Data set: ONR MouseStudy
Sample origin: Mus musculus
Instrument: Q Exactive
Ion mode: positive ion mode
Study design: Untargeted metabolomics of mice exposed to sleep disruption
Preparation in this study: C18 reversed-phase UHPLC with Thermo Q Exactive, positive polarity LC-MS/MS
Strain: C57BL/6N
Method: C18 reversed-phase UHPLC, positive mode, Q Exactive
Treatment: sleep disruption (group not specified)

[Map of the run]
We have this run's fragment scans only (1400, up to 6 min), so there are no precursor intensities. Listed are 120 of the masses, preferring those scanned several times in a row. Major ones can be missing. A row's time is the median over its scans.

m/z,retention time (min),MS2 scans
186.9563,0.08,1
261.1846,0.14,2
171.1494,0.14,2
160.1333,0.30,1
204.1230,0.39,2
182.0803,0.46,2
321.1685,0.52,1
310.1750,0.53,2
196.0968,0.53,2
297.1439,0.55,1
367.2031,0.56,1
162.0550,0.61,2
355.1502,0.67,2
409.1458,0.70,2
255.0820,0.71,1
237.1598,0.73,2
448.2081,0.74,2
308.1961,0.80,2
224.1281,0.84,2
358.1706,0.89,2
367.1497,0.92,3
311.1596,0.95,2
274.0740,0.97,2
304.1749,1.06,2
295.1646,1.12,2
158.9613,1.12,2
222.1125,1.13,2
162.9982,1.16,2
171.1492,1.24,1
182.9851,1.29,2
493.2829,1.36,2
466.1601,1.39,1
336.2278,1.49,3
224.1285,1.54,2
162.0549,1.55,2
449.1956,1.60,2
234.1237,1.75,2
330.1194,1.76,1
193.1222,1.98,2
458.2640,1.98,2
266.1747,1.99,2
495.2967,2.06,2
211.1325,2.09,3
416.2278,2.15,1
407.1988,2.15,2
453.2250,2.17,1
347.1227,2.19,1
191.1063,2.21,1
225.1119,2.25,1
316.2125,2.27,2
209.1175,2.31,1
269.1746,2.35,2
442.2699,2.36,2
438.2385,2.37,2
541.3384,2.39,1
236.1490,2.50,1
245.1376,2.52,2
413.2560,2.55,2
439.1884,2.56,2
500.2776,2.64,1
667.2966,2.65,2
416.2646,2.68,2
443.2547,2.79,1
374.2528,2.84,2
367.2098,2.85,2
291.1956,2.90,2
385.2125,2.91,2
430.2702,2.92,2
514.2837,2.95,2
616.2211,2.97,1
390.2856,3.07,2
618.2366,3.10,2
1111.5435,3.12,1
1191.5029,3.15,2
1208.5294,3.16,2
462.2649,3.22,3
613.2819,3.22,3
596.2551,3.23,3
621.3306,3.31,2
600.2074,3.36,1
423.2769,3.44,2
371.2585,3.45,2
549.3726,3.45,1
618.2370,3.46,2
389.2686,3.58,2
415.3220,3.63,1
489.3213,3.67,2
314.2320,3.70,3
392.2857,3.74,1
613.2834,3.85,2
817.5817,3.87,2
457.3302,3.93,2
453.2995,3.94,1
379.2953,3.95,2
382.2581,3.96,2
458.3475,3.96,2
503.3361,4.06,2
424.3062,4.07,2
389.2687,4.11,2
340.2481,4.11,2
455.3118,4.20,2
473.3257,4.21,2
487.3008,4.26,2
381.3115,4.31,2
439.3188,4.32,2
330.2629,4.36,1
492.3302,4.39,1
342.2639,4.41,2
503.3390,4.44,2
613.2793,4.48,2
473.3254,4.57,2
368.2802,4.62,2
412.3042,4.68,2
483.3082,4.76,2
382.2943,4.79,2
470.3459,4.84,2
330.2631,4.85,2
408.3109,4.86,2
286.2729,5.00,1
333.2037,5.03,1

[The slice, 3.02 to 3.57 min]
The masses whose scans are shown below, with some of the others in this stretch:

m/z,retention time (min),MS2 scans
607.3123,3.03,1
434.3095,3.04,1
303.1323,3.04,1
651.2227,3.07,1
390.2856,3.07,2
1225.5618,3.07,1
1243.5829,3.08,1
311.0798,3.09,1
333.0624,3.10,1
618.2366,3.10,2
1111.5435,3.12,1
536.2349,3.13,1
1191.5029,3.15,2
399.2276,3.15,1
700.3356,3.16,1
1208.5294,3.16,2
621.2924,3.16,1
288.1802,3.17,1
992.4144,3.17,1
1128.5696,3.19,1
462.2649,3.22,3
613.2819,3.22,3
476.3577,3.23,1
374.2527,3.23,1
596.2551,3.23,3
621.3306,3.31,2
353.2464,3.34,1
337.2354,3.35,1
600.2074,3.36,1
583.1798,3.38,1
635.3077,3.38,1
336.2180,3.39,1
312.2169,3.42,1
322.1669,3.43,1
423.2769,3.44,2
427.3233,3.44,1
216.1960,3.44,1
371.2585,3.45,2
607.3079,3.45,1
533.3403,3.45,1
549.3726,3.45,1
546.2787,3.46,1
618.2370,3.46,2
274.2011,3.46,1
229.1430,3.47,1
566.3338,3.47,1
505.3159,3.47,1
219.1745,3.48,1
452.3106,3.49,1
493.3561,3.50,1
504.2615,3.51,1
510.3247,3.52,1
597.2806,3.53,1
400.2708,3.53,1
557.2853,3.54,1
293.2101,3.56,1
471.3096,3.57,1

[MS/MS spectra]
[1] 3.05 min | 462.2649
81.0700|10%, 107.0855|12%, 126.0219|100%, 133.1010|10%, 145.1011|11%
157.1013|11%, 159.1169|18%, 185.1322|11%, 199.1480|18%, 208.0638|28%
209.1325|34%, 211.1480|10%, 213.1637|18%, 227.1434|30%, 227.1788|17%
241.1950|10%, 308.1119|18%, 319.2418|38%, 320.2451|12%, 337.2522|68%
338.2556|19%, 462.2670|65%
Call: Best ion formula, uncertain: C26H40NO4S+. May be an in-source fragment.
Peaks: 462.2670 C26H40NO4S+ (precursor); 337.2522 C24H33O+; 319.2418 C24H31+; 241.1950 C18H25+; 227.1788 C17H23+; 227.1434 C16H19O+; 213.1637 C16H21+; 211.1480 C16H19+; 209.1325 C16H17+; 208.0638 C7H14NO4S+; 199.1480 C15H19+; 185.1322 C14H17+; 159.1169 C12H15+; 157.1013 C12H13+; 145.1011 C11H13+; 126.0219 C2H8NO3S+; 107.0855 C8H11+; 81.0700 C6H9+

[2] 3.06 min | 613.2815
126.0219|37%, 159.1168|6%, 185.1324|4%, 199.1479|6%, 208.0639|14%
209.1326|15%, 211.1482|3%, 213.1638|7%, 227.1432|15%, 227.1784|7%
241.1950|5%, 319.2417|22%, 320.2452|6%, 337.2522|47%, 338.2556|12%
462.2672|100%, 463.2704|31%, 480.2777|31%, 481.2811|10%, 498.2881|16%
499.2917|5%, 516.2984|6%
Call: [M+NH4]+ of C26H45NO10S2; a weak lead is 3-Sulfocholyltaurine, CC(CCC(=O)NCCS(=O)(=O)O)C1CCC2C3C(O)CC4CC(OS(=O)(=O)O)CCC4(C)C3CC(O)C12C or something close to it. Class: Steroids and steroid derivatives.
Peaks: 516.2984 C26H46NO7S+ loss of H3NO3S; 480.2777 C22H42NO10+; 462.2672 C22H40NO9+; 241.1950 C18H25+; 227.1784 C17H23+; 227.1432 C16H19O+; 213.1638 C16H21+; 208.0639 C7H14NO4S+; 199.1479 C15H19+; 159.1168 C12H15+; 126.0219 C2H8NO3S+
Ranked candidates for C26H45NO10S2 [M+NH4]+: 28% 3-Sulfocholyltaurine, CC(CCC(=O)NCCS(=O)(=O)O)C1CCC2C3C(O)CC4CC(OS(=O)(=O)O)CCC4(C)C3CC(O)C12C; 14% CC(CCC(=O)NCCS(=O)(=O)O)C1CCC2C3C(OS(=O)(=O)O)CC4CC(O)CCC4(C)C3CC(O)C12C; 3% CC(CCC(=O)NCCS(=O)(=O)O)C1CCC2C3C(O)CC4CC(O)CCC4(C)C3CC(OS(=O)(=O)O)C12C (in silico); 55% something else

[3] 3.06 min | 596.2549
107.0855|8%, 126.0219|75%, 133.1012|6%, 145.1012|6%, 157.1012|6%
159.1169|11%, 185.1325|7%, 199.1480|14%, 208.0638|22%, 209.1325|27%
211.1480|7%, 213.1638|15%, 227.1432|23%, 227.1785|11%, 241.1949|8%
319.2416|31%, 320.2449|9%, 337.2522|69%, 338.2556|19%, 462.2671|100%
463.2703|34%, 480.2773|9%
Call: Elutes with scan 2, and together they fit one molecule, C26H45NO10S2, as [M+NH4]+ there and [M+H]+ here. [M+H]+ of C26H45NO10S2; a weak lead is 3-Sulfocholyltaurine, CC(CCC(=O)NCCS(=O)(=O)O)C1CCC2C3C(O)CC4CC(OS(=O)(=O)O)CCC4(C)C3CC(O)C12C or something close to it.
Peaks: 480.2773 C22H42NO10+; 462.2671 C22H40NO9+; 337.2522 C24H33O+; 319.2416 C24H31+; 241.1949 C18H25+; 227.1785 C17H23+; 227.1432 C16H19O+; 213.1638 C16H21+; 211.1480 C16H19+; 209.1325 C16H17+; 208.0638 C7H14NO4S+; 199.1480 C15H19+; 185.1325 C14H17+; 159.1169 C12H15+; 157.1012 C12H13+; 145.1012 C11H13+; 126.0219 C2H8NO3S+; 107.0855 C8H11+
Ranked candidates for C26H45NO10S2 [M+H]+: 40% 3-Sulfocholyltaurine, CC(CCC(=O)NCCS(=O)(=O)O)C1CCC2C3C(O)CC4CC(OS(=O)(=O)O)CCC4(C)C3CC(O)C12C; 13% CC(CCC(=O)NCCS(=O)(=O)O)C1CCC2C3C(OS(=O)(=O)O)CC4CC(O)CCC4(C)C3CC(O)C12C; 6% CC(CCC(=O)NCCS(=O)(=O)O)C1CCC2C3C(OS(=O)(=O)O)C(O)C4CC(O)CCC4(C)C3CCC12C; 41% something else

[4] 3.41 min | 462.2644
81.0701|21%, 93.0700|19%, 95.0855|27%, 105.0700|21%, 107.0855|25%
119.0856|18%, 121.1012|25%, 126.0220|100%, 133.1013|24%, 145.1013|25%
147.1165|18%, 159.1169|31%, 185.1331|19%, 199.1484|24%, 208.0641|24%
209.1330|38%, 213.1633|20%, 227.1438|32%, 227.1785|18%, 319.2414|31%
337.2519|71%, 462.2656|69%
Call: Best ion formula, uncertain: C26H40NO4S+. May be an in-source fragment.
Peaks: 462.2656 C26H40NO4S+ (precursor); 337.2519 C24H33O+; 319.2414 C24H31+; 227.1785 C17H23+; 227.1438 C16H19O+; 213.1633 C16H21+; 209.1330 C16H17+; 208.0641 C7H14NO4S+; 199.1484 C15H19+; 185.1331 C14H17+; 159.1169 C12H15+; 147.1165 C11H15+; 145.1013 C11H13+; 126.0220 C2H8NO3S+; 119.0856 C9H11+; 107.0855 C8H11+; 105.0700 C8H9+; 95.0855 C7H11+; 93.0700 C7H9+; 81.0701 C6H9+

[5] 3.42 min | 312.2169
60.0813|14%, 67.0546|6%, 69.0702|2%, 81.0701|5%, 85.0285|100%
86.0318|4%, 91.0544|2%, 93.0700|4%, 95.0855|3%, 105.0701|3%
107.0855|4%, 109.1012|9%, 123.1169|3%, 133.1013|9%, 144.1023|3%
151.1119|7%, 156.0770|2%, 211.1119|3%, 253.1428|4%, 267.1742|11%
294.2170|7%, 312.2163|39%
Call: [M+H]+ of CAR 10:2, C17H29NO4 (rule-based lipid annotation).
Peaks: 312.2163 C17H30NO4+ (precursor); 253.1428 C14H21O4+ loss of C3H9N; 151.1119 C10H15O+; 109.1012 C8H13+; 107.0855 C8H11+; 85.0285 C4H5O2+; 81.0701 C6H9+; 67.0546 C5H7+; 60.0813 C3H10N+

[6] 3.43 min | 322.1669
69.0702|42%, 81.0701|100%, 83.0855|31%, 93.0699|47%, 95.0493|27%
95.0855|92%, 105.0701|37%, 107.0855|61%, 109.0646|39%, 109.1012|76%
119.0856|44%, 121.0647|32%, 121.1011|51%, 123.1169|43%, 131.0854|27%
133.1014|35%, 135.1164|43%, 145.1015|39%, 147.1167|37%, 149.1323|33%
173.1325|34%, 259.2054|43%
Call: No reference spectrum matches. Formula candidates: C17H24NO5+, score 0.12; C14H28NO5S+, score 0.11. Low-mass fragments fit 173.1325 C13H17+, 149.1323 C11H17+, 147.1167 C11H15+, 145.1015 C11H13+, 135.1164 C10H15+, 131.0854 C10H11+, 123.1169 C9H15+, 119.0856 C9H11+, 109.1012 C8H13+, 107.0855 C8H11+, 105.0701 C8H9+, 95.0855 C7H11+, 93.0699 C7H9+, 83.0855 C6H11+, 81.0701 C6H9+, 69.0702 C5H9+.

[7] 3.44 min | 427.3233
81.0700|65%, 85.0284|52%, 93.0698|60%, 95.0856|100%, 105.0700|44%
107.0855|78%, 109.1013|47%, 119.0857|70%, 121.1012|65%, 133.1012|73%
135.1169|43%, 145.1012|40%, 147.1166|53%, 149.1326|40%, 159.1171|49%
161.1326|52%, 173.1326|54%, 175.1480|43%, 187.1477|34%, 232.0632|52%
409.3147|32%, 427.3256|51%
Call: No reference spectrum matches. Formula: undetermined. Losses from the precursor: H2O to 409.3147. Low-mass fragments fit 173.1326 C13H17+, 161.1326 C12H17+, 159.1171 C12H15+, 149.1326 C11H17+, 147.1166 C11H15+, 145.1012 C11H13+, 135.1169 C10H15+, 119.0857 C9H11+, 109.1013 C8H13+, 107.0855 C8H11+, 105.0700 C8H9+, 95.0856 C7H11+, 93.0698 C7H9+, 85.0284 C4H5O2+, 81.0700 C6H9+.

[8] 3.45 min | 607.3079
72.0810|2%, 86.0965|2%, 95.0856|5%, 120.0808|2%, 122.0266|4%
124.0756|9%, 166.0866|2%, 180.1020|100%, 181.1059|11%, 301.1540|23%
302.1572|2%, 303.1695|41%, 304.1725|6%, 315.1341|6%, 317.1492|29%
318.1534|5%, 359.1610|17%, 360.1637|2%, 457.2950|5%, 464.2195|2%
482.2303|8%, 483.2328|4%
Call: C33H43N4O7+; most likely C33H42N4O7 as [M+H]+. No structure assigned.
Peaks: 359.1610 C19H23N2O5+; 317.1492 C17H21N2O4+; 315.1341 C17H19N2O4+; 303.1695 C17H23N2O3+; 301.1540 C17H21N2O3+; 180.1020 C10H14NO2+; 124.0756 C7H10NO+; 95.0856 C7H11+

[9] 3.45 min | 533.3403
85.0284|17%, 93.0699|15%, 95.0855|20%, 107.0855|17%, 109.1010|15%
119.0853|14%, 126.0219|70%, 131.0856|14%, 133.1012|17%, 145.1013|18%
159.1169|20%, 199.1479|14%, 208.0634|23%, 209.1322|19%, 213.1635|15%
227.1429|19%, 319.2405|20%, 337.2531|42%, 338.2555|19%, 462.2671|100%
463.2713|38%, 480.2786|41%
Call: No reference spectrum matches. Formula: undetermined. Low-mass fragments fit 159.1169 C12H15+, 145.1013 C11H13+, 131.0856 C10H11+, 119.0853 C9H11+, 109.1010 C8H13+, 107.0855 C8H11+, 95.0855 C7H11+, 93.0699 C7H9+, 85.0284 C4H5O2+.

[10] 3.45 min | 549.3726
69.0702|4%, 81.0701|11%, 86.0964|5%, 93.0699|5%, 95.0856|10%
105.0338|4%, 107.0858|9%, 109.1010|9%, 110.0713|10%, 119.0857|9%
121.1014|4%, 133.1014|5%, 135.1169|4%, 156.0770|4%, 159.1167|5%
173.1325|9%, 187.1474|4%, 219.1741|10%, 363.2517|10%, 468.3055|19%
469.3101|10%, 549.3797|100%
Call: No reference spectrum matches. Formula: undetermined. Low-mass fragments fit 173.1325 C13H17+, 159.1167 C12H15+, 135.1169 C10H15+, 119.0857 C9H11+, 109.1010 C8H13+, 107.0858 C8H11+, 95.0856 C7H11+, 93.0699 C7H9+, 86.0964 C5H12N+, 81.0701 C6H9+, 69.0702 C5H9+.

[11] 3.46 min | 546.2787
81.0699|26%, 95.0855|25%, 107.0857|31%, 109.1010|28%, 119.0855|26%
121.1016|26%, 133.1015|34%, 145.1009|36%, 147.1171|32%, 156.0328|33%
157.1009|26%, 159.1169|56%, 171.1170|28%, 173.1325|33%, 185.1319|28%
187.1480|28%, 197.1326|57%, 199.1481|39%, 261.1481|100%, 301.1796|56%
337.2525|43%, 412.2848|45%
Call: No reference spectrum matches. Formula: undetermined. Low-mass fragments fit 173.1325 C13H17+, 171.1170 C13H15+, 159.1169 C12H15+, 157.1009 C12H13+, 147.1171 C11H15+, 145.1009 C11H13+, 119.0855 C9H11+, 109.1010 C8H13+, 107.0857 C8H11+, 95.0855 C7H11+, 81.0699 C6H9+.

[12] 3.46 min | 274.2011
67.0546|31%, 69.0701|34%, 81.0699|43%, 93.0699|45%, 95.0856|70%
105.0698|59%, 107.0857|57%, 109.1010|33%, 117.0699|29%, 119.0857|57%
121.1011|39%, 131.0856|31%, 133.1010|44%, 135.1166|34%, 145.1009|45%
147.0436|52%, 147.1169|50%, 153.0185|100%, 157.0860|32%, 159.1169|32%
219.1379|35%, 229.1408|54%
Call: Best ion formula, uncertain: C14H28NO4+.
Peaks: 159.1169 C12H15+; 157.0860 C8H13O3+; 147.1169 C11H15+; 145.1009 C11H13+; 135.1166 C10H15+; 131.0856 C10H11+; 119.0857 C9H11+; 117.0699 C9H9+; 109.1010 C8H13+; 107.0857 C8H11+; 105.0698 C8H9+; 95.0856 C7H11+; 93.0699 C7H9+; 81.0699 C6H9+; 69.0701 C5H9+; 67.0546 C5H7+

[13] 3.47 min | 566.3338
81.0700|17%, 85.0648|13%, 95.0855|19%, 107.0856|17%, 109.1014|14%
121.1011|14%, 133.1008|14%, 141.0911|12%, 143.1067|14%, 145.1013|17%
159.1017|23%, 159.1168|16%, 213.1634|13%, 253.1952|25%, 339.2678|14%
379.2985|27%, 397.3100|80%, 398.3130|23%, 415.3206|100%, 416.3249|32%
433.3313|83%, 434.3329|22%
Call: Best ion formula, uncertain: C27H52NO9S+.

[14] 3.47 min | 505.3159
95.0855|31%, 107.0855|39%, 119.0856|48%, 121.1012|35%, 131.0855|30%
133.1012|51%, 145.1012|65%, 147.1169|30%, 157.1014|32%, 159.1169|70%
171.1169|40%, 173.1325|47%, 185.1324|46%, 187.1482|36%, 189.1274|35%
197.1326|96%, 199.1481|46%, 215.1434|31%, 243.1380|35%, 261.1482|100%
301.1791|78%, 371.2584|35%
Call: C29H45O7+; most likely C29H44O7 as [M+H]+. No structure assigned.
Peaks: 371.2584 C24H35O3+; 301.1791 C19H25O3+; 261.1482 C16H21O3+; 243.1380 C16H19O2+; 215.1434 C15H19O+; 199.1481 C15H19+; 197.1326 C15H17+; 189.1274 C13H17O+; 187.1482 C14H19+; 185.1324 C14H17+; 173.1325 C13H17+; 171.1169 C13H15+; 159.1169 C12H15+; 157.1014 C12H13+; 147.1169 C11H15+; 145.1012 C11H13+; 131.0855 C10H11+; 119.0856 C9H11+; 107.0855 C8H11+; 95.0855 C7H11+
Ranked candidates for C29H44O7 [M+H]+: 5% COC(=O)CCC(C)C1CCC2C3C(OC(C)=O)CC4CC(OC(C)=O)CCC4(C)C3CC(=O)C12C; 4% COC(=O)CCC(C)C1CCC2C3C(OC(C)=O)CC4C(OC(C)=O)C(=O)CCC4(C)C3CCC12C; 4% COC(=O)CCC(C)C1CCC2C3CCC4CC(OC(C)=O)CCC4(C)C3C(=O)C(OC(C)=O)C12C; 87% something else

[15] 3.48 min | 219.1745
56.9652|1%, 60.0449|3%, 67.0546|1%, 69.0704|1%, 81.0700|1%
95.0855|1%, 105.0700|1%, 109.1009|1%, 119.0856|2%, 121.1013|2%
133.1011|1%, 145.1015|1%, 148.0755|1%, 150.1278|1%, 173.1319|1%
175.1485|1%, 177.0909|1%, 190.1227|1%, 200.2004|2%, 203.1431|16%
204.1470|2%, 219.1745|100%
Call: C15H23O+; most likely C15H22O as [M+H]+. No structure assigned.
Peaks: 219.1745 C15H23O+ (precursor); 203.1431 C14H19O+ loss of CH4; 119.0856 C9H11+; 105.0700 C8H9+; 95.0855 C7H11+; 81.0700 C6H9+
Ranked candidates for C15H22O [M+H]+: 26% 3,5-Di-tert-butylbenzaldehyde, CC(C)(C)c1cc(C=O)cc(C(C)(C)C)c1; 74% something else

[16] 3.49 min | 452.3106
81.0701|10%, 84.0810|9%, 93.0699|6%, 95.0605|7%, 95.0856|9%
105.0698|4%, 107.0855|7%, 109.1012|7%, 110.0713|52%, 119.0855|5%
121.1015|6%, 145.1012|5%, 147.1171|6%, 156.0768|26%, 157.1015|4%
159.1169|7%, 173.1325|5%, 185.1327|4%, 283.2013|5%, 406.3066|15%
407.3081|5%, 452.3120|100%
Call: C24H42N3O5+; most likely C24H41N3O5 as [M+H]+. No structure assigned. A better scan would help confirm this.
Peaks: 452.3120 C24H42N3O5+ (precursor); 406.3066 C23H40N3O3+ loss of CH2O2; 283.2013 C15H27N2O3+; 185.1327 C14H17+; 173.1325 C13H17+; 159.1169 C12H15+; 157.1015 C12H13+; 156.0768 C6H10N3O2+; 147.1171 C11H15+; 145.1012 C11H13+; 119.0855 C9H11+; 110.0713 C5H8N3+; 109.1012 C8H13+; 107.0855 C8H11+; 105.0698 C8H9+; 95.0856 C7H11+; 95.0605 C5H7N2+; 93.0699 C7H9+; 84.0810 C5H10N+; 81.0701 C6H9+
Ranked candidates for C24H41N3O5 [M+H]+: 12% O=C(O)CCCCCCCCCCCCCCCCC(=O)NC(Cc1cnc[nH]1)C(=O)O (in silico); 7% O=C(CCCCCCCC1OC1CCCCCCCCO)NC(Cc1cnc[nH]1)C(=O)O (in silico); 81% something else

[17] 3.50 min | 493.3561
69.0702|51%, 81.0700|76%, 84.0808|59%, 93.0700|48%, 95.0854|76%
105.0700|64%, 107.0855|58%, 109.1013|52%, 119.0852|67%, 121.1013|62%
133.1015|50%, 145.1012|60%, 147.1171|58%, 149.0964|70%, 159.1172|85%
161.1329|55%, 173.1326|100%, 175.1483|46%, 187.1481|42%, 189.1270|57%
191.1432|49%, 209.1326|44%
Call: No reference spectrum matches. Formula: undetermined. Low-mass fragments fit 173.1326 C13H17+, 161.1329 C12H17+, 159.1172 C12H15+, 147.1171 C11H15+, 145.1012 C11H13+, 119.0852 C9H11+, 109.1013 C8H13+, 107.0855 C8H11+, 105.0700 C8H9+, 95.0854 C7H11+, 93.0700 C7H9+, 84.0808 C5H10N+, 81.0700 C6H9+, 69.0702 C5H9+.

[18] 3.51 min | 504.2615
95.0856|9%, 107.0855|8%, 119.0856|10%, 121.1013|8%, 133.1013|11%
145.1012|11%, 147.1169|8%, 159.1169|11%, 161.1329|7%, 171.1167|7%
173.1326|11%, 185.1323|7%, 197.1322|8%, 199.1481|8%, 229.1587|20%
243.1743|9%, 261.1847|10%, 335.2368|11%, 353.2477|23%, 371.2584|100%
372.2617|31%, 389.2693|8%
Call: The ion is C24H42NO8S+.

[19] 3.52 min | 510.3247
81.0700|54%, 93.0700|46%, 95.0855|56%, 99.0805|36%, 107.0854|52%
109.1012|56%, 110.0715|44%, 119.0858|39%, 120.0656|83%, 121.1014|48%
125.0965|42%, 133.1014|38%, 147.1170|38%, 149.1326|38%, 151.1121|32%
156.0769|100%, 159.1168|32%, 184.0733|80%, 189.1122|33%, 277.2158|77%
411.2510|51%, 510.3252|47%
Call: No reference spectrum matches. Formula: undetermined. Low-mass fragments fit 159.1168 C12H15+, 149.1326 C11H17+, 147.1170 C11H15+, 120.0656 C4H10NO3+, 119.0858 C9H11+, 109.1012 C8H13+, 107.0854 C8H11+, 95.0855 C7H11+, 93.0700 C7H9+, 81.0700 C6H9+.

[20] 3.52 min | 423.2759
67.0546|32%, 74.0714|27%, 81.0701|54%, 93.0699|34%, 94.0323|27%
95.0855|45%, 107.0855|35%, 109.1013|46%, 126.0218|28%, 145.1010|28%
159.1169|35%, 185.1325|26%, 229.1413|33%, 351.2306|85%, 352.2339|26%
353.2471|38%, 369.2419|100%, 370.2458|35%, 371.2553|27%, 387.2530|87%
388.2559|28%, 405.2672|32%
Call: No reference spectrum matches. Formula candidates: C25H35N4O2+, score 0.24. Losses from the precursor: H2O to 405.2672, 2 H2O to 387.2530. Low-mass fragments fit 159.1169 C12H15+, 145.1010 C11H13+, 109.1013 C8H13+, 107.0855 C8H11+, 95.0855 C7H11+, 93.0699 C7H9+, 81.0701 C6H9+, 74.0714 C2H8N3+, 67.0546 C5H7+.

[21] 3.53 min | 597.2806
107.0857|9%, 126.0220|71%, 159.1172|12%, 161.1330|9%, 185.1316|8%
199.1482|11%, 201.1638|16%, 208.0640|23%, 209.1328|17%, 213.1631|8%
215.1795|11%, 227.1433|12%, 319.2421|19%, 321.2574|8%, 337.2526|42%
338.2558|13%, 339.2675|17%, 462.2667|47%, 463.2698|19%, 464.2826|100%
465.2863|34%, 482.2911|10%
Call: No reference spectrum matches. Formula: undetermined. Low-mass fragments fit 161.1330 C12H17+, 159.1172 C12H15+, 107.0857 C8H11+.

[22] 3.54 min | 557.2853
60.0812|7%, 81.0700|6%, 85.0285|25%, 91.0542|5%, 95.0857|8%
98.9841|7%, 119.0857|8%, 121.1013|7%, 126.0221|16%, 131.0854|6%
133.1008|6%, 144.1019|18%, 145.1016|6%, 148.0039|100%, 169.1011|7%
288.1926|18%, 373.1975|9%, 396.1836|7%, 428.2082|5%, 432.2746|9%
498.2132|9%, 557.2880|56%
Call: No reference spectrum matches. Formula: undetermined. Low-mass fragments fit 169.1011 C13H13+, 145.1016 C11H13+, 131.0854 C10H11+, 119.0857 C9H11+, 95.0857 C7H11+, 91.0542 C7H7+, 85.0285 C4H5O2+, 81.0700 C6H9+, 60.0812 C3H10N+.

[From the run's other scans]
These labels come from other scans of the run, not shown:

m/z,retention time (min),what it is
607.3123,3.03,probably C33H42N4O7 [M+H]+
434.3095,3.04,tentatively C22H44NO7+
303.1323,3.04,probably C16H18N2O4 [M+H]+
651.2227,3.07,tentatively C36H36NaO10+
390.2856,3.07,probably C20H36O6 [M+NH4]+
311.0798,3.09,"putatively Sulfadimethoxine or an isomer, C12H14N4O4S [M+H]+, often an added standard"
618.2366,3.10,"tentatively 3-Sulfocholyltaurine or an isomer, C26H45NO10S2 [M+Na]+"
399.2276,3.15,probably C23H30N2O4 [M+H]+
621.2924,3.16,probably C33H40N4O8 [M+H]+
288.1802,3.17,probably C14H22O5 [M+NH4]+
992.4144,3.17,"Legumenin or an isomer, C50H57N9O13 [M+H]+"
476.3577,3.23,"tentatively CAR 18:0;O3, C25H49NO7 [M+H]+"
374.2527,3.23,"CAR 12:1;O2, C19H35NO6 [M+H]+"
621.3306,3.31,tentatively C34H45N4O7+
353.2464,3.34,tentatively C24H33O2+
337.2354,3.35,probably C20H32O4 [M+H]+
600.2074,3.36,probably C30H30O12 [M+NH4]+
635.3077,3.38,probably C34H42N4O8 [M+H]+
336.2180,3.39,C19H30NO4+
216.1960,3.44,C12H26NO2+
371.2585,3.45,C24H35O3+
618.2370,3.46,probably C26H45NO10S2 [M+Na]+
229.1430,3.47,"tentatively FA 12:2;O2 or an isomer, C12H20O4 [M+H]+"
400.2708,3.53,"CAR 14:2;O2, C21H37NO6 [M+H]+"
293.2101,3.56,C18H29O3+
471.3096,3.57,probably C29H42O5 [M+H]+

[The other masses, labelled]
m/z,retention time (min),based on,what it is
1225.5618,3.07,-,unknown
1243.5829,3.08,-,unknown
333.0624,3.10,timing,"probably [M+Na]+ of the molecule that gives 311.0798 (putatively Sulfadimethoxine or an isomer), often an added standard"
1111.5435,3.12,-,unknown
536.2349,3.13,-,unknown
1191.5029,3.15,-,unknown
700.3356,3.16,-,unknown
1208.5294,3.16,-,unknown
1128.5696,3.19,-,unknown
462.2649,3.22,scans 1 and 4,tentatively C26H40NO4S+
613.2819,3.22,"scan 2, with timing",probably [M+NH4]+ of the molecule that gives 596.2551 (tentatively 3-Sulfocholyltaurine or an isomer)
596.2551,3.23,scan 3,"tentatively 3-Sulfocholyltaurine or an isomer, C26H45NO10S2 [M+H]+"
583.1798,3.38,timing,probably [M+H]+ of the molecule that gives 600.2074 (C30H30O12)
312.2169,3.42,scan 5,"CAR 10:2, C17H29NO4 [M+H]+"
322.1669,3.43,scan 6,unknown
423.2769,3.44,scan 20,unknown
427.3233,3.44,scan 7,unknown
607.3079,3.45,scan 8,probably C33H42N4O7 [M+H]+
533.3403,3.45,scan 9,unknown
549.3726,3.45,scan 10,unknown
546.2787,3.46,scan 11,unknown
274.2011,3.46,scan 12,tentatively C14H28NO4+
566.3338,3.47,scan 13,tentatively C27H52NO9S+
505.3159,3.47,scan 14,probably C29H44O7 [M+H]+
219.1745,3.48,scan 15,probably C15H22O [M+H]+
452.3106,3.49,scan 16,probably C24H41N3O5 [M+H]+
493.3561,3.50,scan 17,unknown
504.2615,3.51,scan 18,probably C24H42NO8S+
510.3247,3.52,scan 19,unknown
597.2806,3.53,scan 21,unknown
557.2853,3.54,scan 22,unknown

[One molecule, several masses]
- At 3.09 min, 2 masses probably come from one molecule, putatively Sulfadimethoxine or an isomer (C12H14N4O4S), often an added standard: 311.0798 [M+H]+ and 333.0624 [M+Na]+.
- At 3.23 min, 2 masses probably come from one molecule, tentatively 3-Sulfocholyltaurine or an isomer (C26H45NO10S2): 596.2551 [M+H]+ and 613.2819 [M+NH4]+.
- At 3.36 min, 2 masses probably come from one molecule, C30H30O12: 600.2074 [M+NH4]+ and 583.1798 [M+H]+.